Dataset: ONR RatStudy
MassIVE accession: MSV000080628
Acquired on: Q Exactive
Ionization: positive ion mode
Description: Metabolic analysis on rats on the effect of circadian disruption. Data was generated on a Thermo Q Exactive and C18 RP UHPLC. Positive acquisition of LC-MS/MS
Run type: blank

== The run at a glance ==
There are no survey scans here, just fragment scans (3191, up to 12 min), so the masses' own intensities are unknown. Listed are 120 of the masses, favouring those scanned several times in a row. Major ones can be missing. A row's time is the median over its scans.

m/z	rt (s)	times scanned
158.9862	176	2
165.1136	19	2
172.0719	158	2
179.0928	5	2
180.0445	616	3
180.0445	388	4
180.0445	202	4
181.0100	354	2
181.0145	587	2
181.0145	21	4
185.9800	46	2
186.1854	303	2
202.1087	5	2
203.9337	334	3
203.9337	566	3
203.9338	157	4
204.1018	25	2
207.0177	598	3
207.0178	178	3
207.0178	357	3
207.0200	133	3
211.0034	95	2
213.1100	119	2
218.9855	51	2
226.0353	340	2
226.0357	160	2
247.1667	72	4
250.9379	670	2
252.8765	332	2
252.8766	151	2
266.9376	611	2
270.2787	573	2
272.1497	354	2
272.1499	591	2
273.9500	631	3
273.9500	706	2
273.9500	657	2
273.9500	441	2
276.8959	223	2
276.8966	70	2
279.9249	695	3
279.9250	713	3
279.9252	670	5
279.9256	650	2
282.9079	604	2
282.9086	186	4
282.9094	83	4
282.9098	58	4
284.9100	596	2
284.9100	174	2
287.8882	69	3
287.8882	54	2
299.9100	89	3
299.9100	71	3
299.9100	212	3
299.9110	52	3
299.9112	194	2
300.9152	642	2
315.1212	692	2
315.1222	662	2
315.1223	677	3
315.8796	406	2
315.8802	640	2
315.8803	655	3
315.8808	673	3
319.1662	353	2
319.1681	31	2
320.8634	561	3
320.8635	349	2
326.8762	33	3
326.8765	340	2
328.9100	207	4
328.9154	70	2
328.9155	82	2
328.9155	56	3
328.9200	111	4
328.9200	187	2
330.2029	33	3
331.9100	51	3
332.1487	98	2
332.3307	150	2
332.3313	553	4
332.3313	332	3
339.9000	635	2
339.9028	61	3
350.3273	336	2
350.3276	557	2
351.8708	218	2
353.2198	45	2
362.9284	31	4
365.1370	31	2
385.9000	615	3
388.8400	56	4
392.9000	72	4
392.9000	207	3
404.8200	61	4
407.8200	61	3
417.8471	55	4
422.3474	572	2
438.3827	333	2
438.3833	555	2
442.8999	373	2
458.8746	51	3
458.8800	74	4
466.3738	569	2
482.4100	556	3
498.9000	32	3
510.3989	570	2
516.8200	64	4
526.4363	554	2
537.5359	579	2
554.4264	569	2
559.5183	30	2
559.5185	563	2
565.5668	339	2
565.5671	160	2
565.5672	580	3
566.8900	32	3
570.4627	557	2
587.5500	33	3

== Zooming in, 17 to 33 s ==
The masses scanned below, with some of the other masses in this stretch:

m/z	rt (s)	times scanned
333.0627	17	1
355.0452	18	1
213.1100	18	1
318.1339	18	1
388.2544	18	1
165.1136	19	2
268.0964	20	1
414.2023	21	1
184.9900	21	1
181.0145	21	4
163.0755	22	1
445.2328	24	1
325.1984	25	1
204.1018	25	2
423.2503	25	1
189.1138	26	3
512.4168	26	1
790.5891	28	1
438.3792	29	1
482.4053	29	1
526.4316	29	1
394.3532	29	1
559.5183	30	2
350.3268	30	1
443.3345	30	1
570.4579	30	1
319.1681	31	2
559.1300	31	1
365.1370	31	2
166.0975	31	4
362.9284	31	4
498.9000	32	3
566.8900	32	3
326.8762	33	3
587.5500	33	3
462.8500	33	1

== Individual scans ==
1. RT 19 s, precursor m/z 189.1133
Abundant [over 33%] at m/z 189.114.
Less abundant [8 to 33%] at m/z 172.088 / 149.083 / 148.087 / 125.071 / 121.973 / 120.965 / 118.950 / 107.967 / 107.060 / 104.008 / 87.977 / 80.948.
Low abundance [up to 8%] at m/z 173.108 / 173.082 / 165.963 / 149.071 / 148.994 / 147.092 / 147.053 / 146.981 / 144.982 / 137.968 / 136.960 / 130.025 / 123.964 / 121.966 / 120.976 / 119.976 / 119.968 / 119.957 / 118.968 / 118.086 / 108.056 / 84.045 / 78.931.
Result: Tentative composition C10H13N4+.

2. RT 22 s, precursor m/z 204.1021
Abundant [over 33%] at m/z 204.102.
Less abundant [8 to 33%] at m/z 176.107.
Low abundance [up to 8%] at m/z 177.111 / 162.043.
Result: Likely formula C12H13NO2 ([M+H]+, ion C12H14NO2+). Confidence 0.91.
Peak assignments: m/z 176.107 C11H14NO+ (CO lost) | m/z 204.102 C12H14NO2+ (precursor)

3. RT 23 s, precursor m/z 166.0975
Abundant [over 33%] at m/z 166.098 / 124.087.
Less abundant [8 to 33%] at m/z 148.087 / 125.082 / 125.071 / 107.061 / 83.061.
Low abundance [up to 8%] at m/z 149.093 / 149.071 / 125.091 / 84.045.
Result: Ion formula C8H12N3O+; adduct and structure open. Confidence 0.99.
Peak assignments: m/z 83.061 C4H7N2+ (C4H5NO lost) | m/z 107.061 C6H7N2+ (C2H5NO lost) | m/z 124.087 C6H10N3+ (C2H2O lost) | m/z 125.071 C6H9N2O+ (C2H3N lost) | m/z 148.087 C8H10N3+ (H2O lost) | m/z 166.098 C8H12N3O+ (precursor)

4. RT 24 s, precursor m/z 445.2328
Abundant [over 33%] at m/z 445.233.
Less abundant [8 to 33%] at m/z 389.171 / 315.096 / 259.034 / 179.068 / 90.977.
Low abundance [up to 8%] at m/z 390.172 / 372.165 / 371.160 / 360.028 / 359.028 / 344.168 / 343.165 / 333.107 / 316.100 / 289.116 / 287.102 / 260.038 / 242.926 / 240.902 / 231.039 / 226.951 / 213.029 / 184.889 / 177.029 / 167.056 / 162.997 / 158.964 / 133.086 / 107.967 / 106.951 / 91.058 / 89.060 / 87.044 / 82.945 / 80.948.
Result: Tentatively dibutyl 2-dibutoxyphosphorylbutanedioate, CCCCOC(=O)CC(C(=O)OCCCC)P(=O)(OCCCC)OCCCC (C20H39O7P, [M+Na]+). Confidence 0.51. Likely class: Organic phosphonic acids and derivatives.
Peak assignments: m/z 87.044 C4H7O2+ | m/z 89.060 C4H9O2+ | m/z 133.086 C6H13O3+ | m/z 177.029 C4H11NaO4P+ | m/z 179.068 C8H12NaO3+ | m/z 213.029 C7H11NaO4P+ | m/z 231.039 C7H13NaO5P+ | m/z 259.034 C8H13NaO6P+ | m/z 287.102 C11H21NaO5P+ | m/z 289.116 C11H23NaO5P+ | m/z 315.096 C12H21NaO6P+ | m/z 333.107 C12H23NaO7P+ | m/z 343.165 C15H29NaO5P+ | m/z 371.160 C16H29NaO6P+ (C4H10O lost) | m/z 389.171 C16H31NaO7P+ (C4H8 lost) | m/z 445.233 C20H39NaO7P+ (precursor)
Ranked candidates for C20H39O7P [M+Na]+: dibutyl 2-dibutoxyphosphorylbutanedioate, CCCCOC(=O)CC(C(=O)OCCCC)P(=O)(OCCCC)OCCCC 0.51 | CC(C)COC(=O)CC(C(=O)OCC(C)C)P(=O)(OCC(C)C)OCC(C)C (in silico) 0.06 | something else 0.43

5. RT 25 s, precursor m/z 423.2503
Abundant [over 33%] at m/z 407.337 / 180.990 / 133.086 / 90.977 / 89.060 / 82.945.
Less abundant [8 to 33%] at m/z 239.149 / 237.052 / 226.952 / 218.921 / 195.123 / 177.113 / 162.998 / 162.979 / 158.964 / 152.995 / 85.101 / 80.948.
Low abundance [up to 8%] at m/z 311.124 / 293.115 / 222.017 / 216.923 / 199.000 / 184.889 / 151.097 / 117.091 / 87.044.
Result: Appears at about the same time as scan 4, and together they fit one molecule, C20H39O7P, as [M+Na]+ there and [M+H]+ here. So this ion is probably C20H40O7P+.
Peak assignments: m/z 85.101 C6H13+ | m/z 89.060 C4H9O2+ | m/z 133.086 C6H13O3+ | m/z 152.995 C3H6O5P+ | m/z 162.979 C4H4O5P+ | m/z 177.113 C8H17O4+ | m/z 180.990 C4H6O6P+ | m/z 237.052 C8H14O6P+
Ranked candidates for C20H39O7P [M+H]+: dibutyl 2-dibutoxyphosphorylbutanedioate, CCCCOC(=O)CC(C(=O)OCCCC)P(=O)(OCCCC)OCCCC 0.53 | something else 0.47

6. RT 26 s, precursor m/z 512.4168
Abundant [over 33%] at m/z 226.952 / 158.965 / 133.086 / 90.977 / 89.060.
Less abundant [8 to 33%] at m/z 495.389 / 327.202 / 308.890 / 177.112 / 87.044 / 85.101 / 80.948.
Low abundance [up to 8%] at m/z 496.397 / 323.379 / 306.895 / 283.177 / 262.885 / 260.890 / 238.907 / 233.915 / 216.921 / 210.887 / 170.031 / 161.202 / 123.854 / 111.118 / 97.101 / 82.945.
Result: Tentative composition C26H58NO8+. Confidence 0.63.
Peak assignments: m/z 85.101 C6H13+ | m/z 87.044 C4H7O2+ | m/z 89.060 C4H9O2+ | m/z 97.101 C7H13+ | m/z 111.118 C8H15+ | m/z 133.086 C6H13O3+ | m/z 177.112 C8H17O4+ | m/z 283.177 C12H27O7+ | m/z 327.202 C14H31O8+ | m/z 495.389 C26H55O8+ (NH3 lost)
Ranked candidates for C26H54O8 [M+NH4]+: Dodecylheptaglycol, CCCCCCCCCCCCOCCOCCOCCOCCOCCOCCOCCO 0.38 | something else 0.62

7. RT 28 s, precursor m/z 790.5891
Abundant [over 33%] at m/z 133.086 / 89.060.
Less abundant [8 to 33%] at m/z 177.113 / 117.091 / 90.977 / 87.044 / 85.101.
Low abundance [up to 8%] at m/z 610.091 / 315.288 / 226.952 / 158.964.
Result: Likely formula C39H80O14 ([M+NH4]+, ion C39H84NO14+). Confidence 0.83.
Peak assignments: m/z 85.101 C6H13+ | m/z 87.044 C4H7O2+ | m/z 89.060 C4H9O2+ | m/z 117.091 C6H13O2+ | m/z 133.086 C6H13O3+ | m/z 177.113 C8H17O4+
Ranked candidates for C39H80O14 [M+NH4]+: CCCCCCCCCCCCCOCCOCCOCCOCCOCCOCCOCCOCCOCCOCCOCCOCCOCCO 0.45 | CC(C)CCCCCCCCCCOCCOCCOCCOCCOCCOCCOCCOCCOCCOCCOCCOCCOCCO 0.05 | something else 0.50

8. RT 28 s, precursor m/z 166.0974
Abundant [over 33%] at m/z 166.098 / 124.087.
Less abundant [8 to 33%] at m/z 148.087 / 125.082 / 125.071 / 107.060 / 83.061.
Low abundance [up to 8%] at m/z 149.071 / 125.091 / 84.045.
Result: Likely formula C8H11N3O ([M+H]+, ion C8H12N3O+). Confidence 0.89.
Peak assignments: m/z 83.061 C4H7N2+ (C4H5NO lost) | m/z 107.060 C6H7N2+ (C2H5NO lost) | m/z 124.087 C6H10N3+ (C2H2O lost) | m/z 125.071 C6H9N2O+ (C2H3N lost) | m/z 148.087 C8H10N3+ (H2O lost) | m/z 166.098 C8H12N3O+ (precursor)
Ranked candidates for C8H11N3O [M+H]+: N-(2,5-dimethylpyrimidin-4-yl)acetamide, CC(=O)Nc1nc(C)ncc1C (in silico) 0.09 | CC(=O)Nc1cnc(C)nc1C (in silico) 0.04 | CC(=O)Nc1nc(C)cnc1C (in silico) 0.04 | something else 0.83

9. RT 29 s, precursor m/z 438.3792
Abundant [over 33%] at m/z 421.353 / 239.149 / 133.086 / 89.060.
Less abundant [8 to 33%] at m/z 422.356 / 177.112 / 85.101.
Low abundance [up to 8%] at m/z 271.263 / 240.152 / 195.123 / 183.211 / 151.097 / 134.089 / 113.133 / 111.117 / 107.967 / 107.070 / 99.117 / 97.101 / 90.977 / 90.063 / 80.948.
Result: Likely formula C23H48O6 ([M+NH4]+, ion C23H52NO6+). Confidence 0.99. Likely class: Organooxygen compounds.
Peak assignments: m/z 85.101 C6H13+ | m/z 99.117 C7H15+ | m/z 151.097 C6H15O4+ | m/z 195.123 C8H19O5+ | m/z 239.149 C10H23O6+ | m/z 421.353 C23H49O6+ (NH3 lost)

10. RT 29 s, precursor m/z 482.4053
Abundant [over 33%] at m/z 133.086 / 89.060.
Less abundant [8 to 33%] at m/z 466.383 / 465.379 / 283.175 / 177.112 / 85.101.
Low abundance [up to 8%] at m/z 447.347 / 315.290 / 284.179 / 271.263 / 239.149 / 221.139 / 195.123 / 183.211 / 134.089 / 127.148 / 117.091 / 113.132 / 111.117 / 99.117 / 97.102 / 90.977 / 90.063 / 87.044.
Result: Likely formula C25H52O7 ([M+NH4]+, ion C25H56NO7+). Confidence 0.99. Likely class: Organooxygen compounds.
Peak assignments: m/z 85.101 C6H13+ | m/z 283.175 C12H27O7+ | m/z 465.379 C25H53O7+ (NH3 lost)

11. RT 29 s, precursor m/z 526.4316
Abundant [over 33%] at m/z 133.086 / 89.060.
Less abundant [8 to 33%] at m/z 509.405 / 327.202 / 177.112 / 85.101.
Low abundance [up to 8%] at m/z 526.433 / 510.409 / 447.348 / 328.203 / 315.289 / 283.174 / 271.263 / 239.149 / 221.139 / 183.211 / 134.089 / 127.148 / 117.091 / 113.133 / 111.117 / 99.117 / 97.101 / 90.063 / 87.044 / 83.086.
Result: Likely formula C27H56O8 ([M+NH4]+, ion C27H60NO8+). Confidence 0.95. Likely class: Organooxygen compounds.
Peak assignments: m/z 85.101 C6H13+ | m/z 117.091 C6H13O2+ | m/z 271.263 C17H35O2+ | m/z 327.202 C14H31O8+ | m/z 509.405 C27H57O8+ (NH3 lost) | m/z 526.433 C27H60NO8+ (precursor)
Ranked candidates for C27H56O8 [M+NH4]+: CCCCCCCCCCCCCOCCOCCOCCOCCOCCOCCOCCO 0.19 | CCCCCCCCCCCC(C)OCCOCCOCCOCCOCCOCCOCCO (in silico) 0.10 | something else 0.71

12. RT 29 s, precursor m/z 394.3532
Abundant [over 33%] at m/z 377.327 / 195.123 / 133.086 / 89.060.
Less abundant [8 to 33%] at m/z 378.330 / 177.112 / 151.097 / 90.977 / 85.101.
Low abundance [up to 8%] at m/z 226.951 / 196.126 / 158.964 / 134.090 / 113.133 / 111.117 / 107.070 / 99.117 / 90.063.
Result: Likely formula C21H44O5 ([M+NH4]+, ion C21H48NO5+). Confidence 0.96. Likely class: Organooxygen compounds.
Peak assignments: m/z 85.101 C6H13+ | m/z 107.070 C4H11O3+ | m/z 151.097 C6H15O4+ | m/z 195.123 C8H19O5+ | m/z 377.327 C21H45O5+ (NH3 lost)

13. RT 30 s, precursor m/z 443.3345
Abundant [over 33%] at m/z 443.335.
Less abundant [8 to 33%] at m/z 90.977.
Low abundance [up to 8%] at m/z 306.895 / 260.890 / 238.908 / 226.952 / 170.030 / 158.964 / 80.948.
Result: Comes out with scan 9, and together they fit one molecule, C23H48O6, as [M+NH4]+ there and [M+Na]+ here. The ion is then C23H48NaO6+.

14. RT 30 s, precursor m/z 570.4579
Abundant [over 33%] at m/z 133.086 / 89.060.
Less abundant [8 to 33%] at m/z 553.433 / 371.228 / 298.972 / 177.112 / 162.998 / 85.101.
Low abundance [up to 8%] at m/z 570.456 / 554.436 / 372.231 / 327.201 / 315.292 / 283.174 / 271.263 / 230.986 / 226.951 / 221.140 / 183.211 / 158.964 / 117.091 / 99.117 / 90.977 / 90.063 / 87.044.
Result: Likely formula C29H60O9 ([M+NH4]+, ion C29H64NO9+). Confidence 0.92. Likely class: Organooxygen compounds.
Peak assignments: m/z 85.101 C6H13+ | m/z 87.044 C4H7O2+ | m/z 89.060 C4H9O2+ | m/z 99.117 C7H15+ | m/z 117.091 C6H13O2+ | m/z 133.086 C6H13O3+ | m/z 177.112 C8H17O4+ | m/z 271.263 C17H35O2+ | m/z 371.228 C16H35O9+ | m/z 553.433 C29H61O9+ (NH3 lost) | m/z 570.456 C29H64NO9+ (precursor)
Ranked candidates for C29H60O9 [M+NH4]+: CCCCCCCCCCCC(C)OCCOCCOCCOCCOCCOCCOCCOCCO 0.26 | CCCCCCCCCCCCCOCCOCCOCCOCCOCCOCCOCCOCCO 0.14 | CCCCCCCCCCC(CC)OCCOCCOCCOCCOCCOCCOCCOCCO (in silico) 0.04 | CCCCCCC(CCCCCC)OCCOCCOCCOCCOCCOCCOCCOCCO (in silico) 0.03 | something else 0.53

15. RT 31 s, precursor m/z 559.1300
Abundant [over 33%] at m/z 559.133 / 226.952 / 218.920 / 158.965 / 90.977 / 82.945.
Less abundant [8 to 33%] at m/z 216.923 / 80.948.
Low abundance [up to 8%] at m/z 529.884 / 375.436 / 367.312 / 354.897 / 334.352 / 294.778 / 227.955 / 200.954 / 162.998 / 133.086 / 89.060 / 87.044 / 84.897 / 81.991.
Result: No annotation.

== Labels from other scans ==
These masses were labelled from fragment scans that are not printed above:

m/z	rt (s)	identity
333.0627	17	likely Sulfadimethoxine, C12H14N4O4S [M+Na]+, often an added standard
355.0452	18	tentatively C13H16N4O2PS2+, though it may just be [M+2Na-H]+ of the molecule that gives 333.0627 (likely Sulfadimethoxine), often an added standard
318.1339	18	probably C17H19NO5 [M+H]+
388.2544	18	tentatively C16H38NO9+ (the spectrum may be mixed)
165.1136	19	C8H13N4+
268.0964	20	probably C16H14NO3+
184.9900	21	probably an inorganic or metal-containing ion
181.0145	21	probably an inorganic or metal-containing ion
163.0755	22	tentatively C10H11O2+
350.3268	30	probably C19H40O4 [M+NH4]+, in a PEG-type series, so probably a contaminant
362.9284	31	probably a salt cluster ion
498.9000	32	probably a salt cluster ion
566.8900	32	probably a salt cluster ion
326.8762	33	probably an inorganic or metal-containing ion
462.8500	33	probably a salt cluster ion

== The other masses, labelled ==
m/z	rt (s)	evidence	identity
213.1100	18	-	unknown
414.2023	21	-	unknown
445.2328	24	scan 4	tentatively dibutyl 2-dibutoxyphosphorylbutanedioate, C20H39O7P [M+Na]+, usually a lab contaminant
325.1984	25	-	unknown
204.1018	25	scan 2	probably C12H13NO2 [M+H]+
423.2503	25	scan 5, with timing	probably [M+H]+ of the molecule that gives 445.2328 (tentatively dibutyl 2-dibutoxyphosphorylbutanedioate), usually a lab contaminant
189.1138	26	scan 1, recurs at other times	tentatively C10H13N4+ (perhaps background, or a peak's tail)
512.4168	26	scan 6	tentatively C26H58NO8+
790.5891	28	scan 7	probably C39H80O14 [M+NH4]+
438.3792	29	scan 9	probably C23H48O6 [M+NH4]+, in a PEG-type series, so probably a contaminant
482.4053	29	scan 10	probably C25H52O7 [M+NH4]+, in a PEG-type series, so probably a contaminant
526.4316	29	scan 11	probably C27H56O8 [M+NH4]+, in a PEG-type series, so probably a contaminant
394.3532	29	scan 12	probably C21H44O5 [M+NH4]+, in a PEG-type series, so probably a contaminant
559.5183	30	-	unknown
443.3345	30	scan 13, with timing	probably [M+Na]+ of the molecule that gives 438.3792 (C23H48O6), in a PEG-type series, so probably a contaminant
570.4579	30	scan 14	probably C29H60O9 [M+NH4]+, in a PEG-type series, so probably a contaminant
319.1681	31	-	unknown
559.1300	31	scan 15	unknown
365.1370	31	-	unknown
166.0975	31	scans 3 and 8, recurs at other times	probably C8H11N3O [M+H]+ (perhaps background, or a peak's tail)
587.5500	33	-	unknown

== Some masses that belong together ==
- At 24 s, 2 masses probably come from one molecule, tentatively dibutyl 2-dibutoxyphosphorylbutanedioate (C20H39O7P), usually a lab contaminant: 445.2328 [M+Na]+ and 423.2503 [M+H]+.
- At 29 s, 2 masses probably come from one molecule, C23H48O6, in a PEG-type series, so probably a contaminant: 438.3792 [M+NH4]+ and 443.3345 [M+Na]+.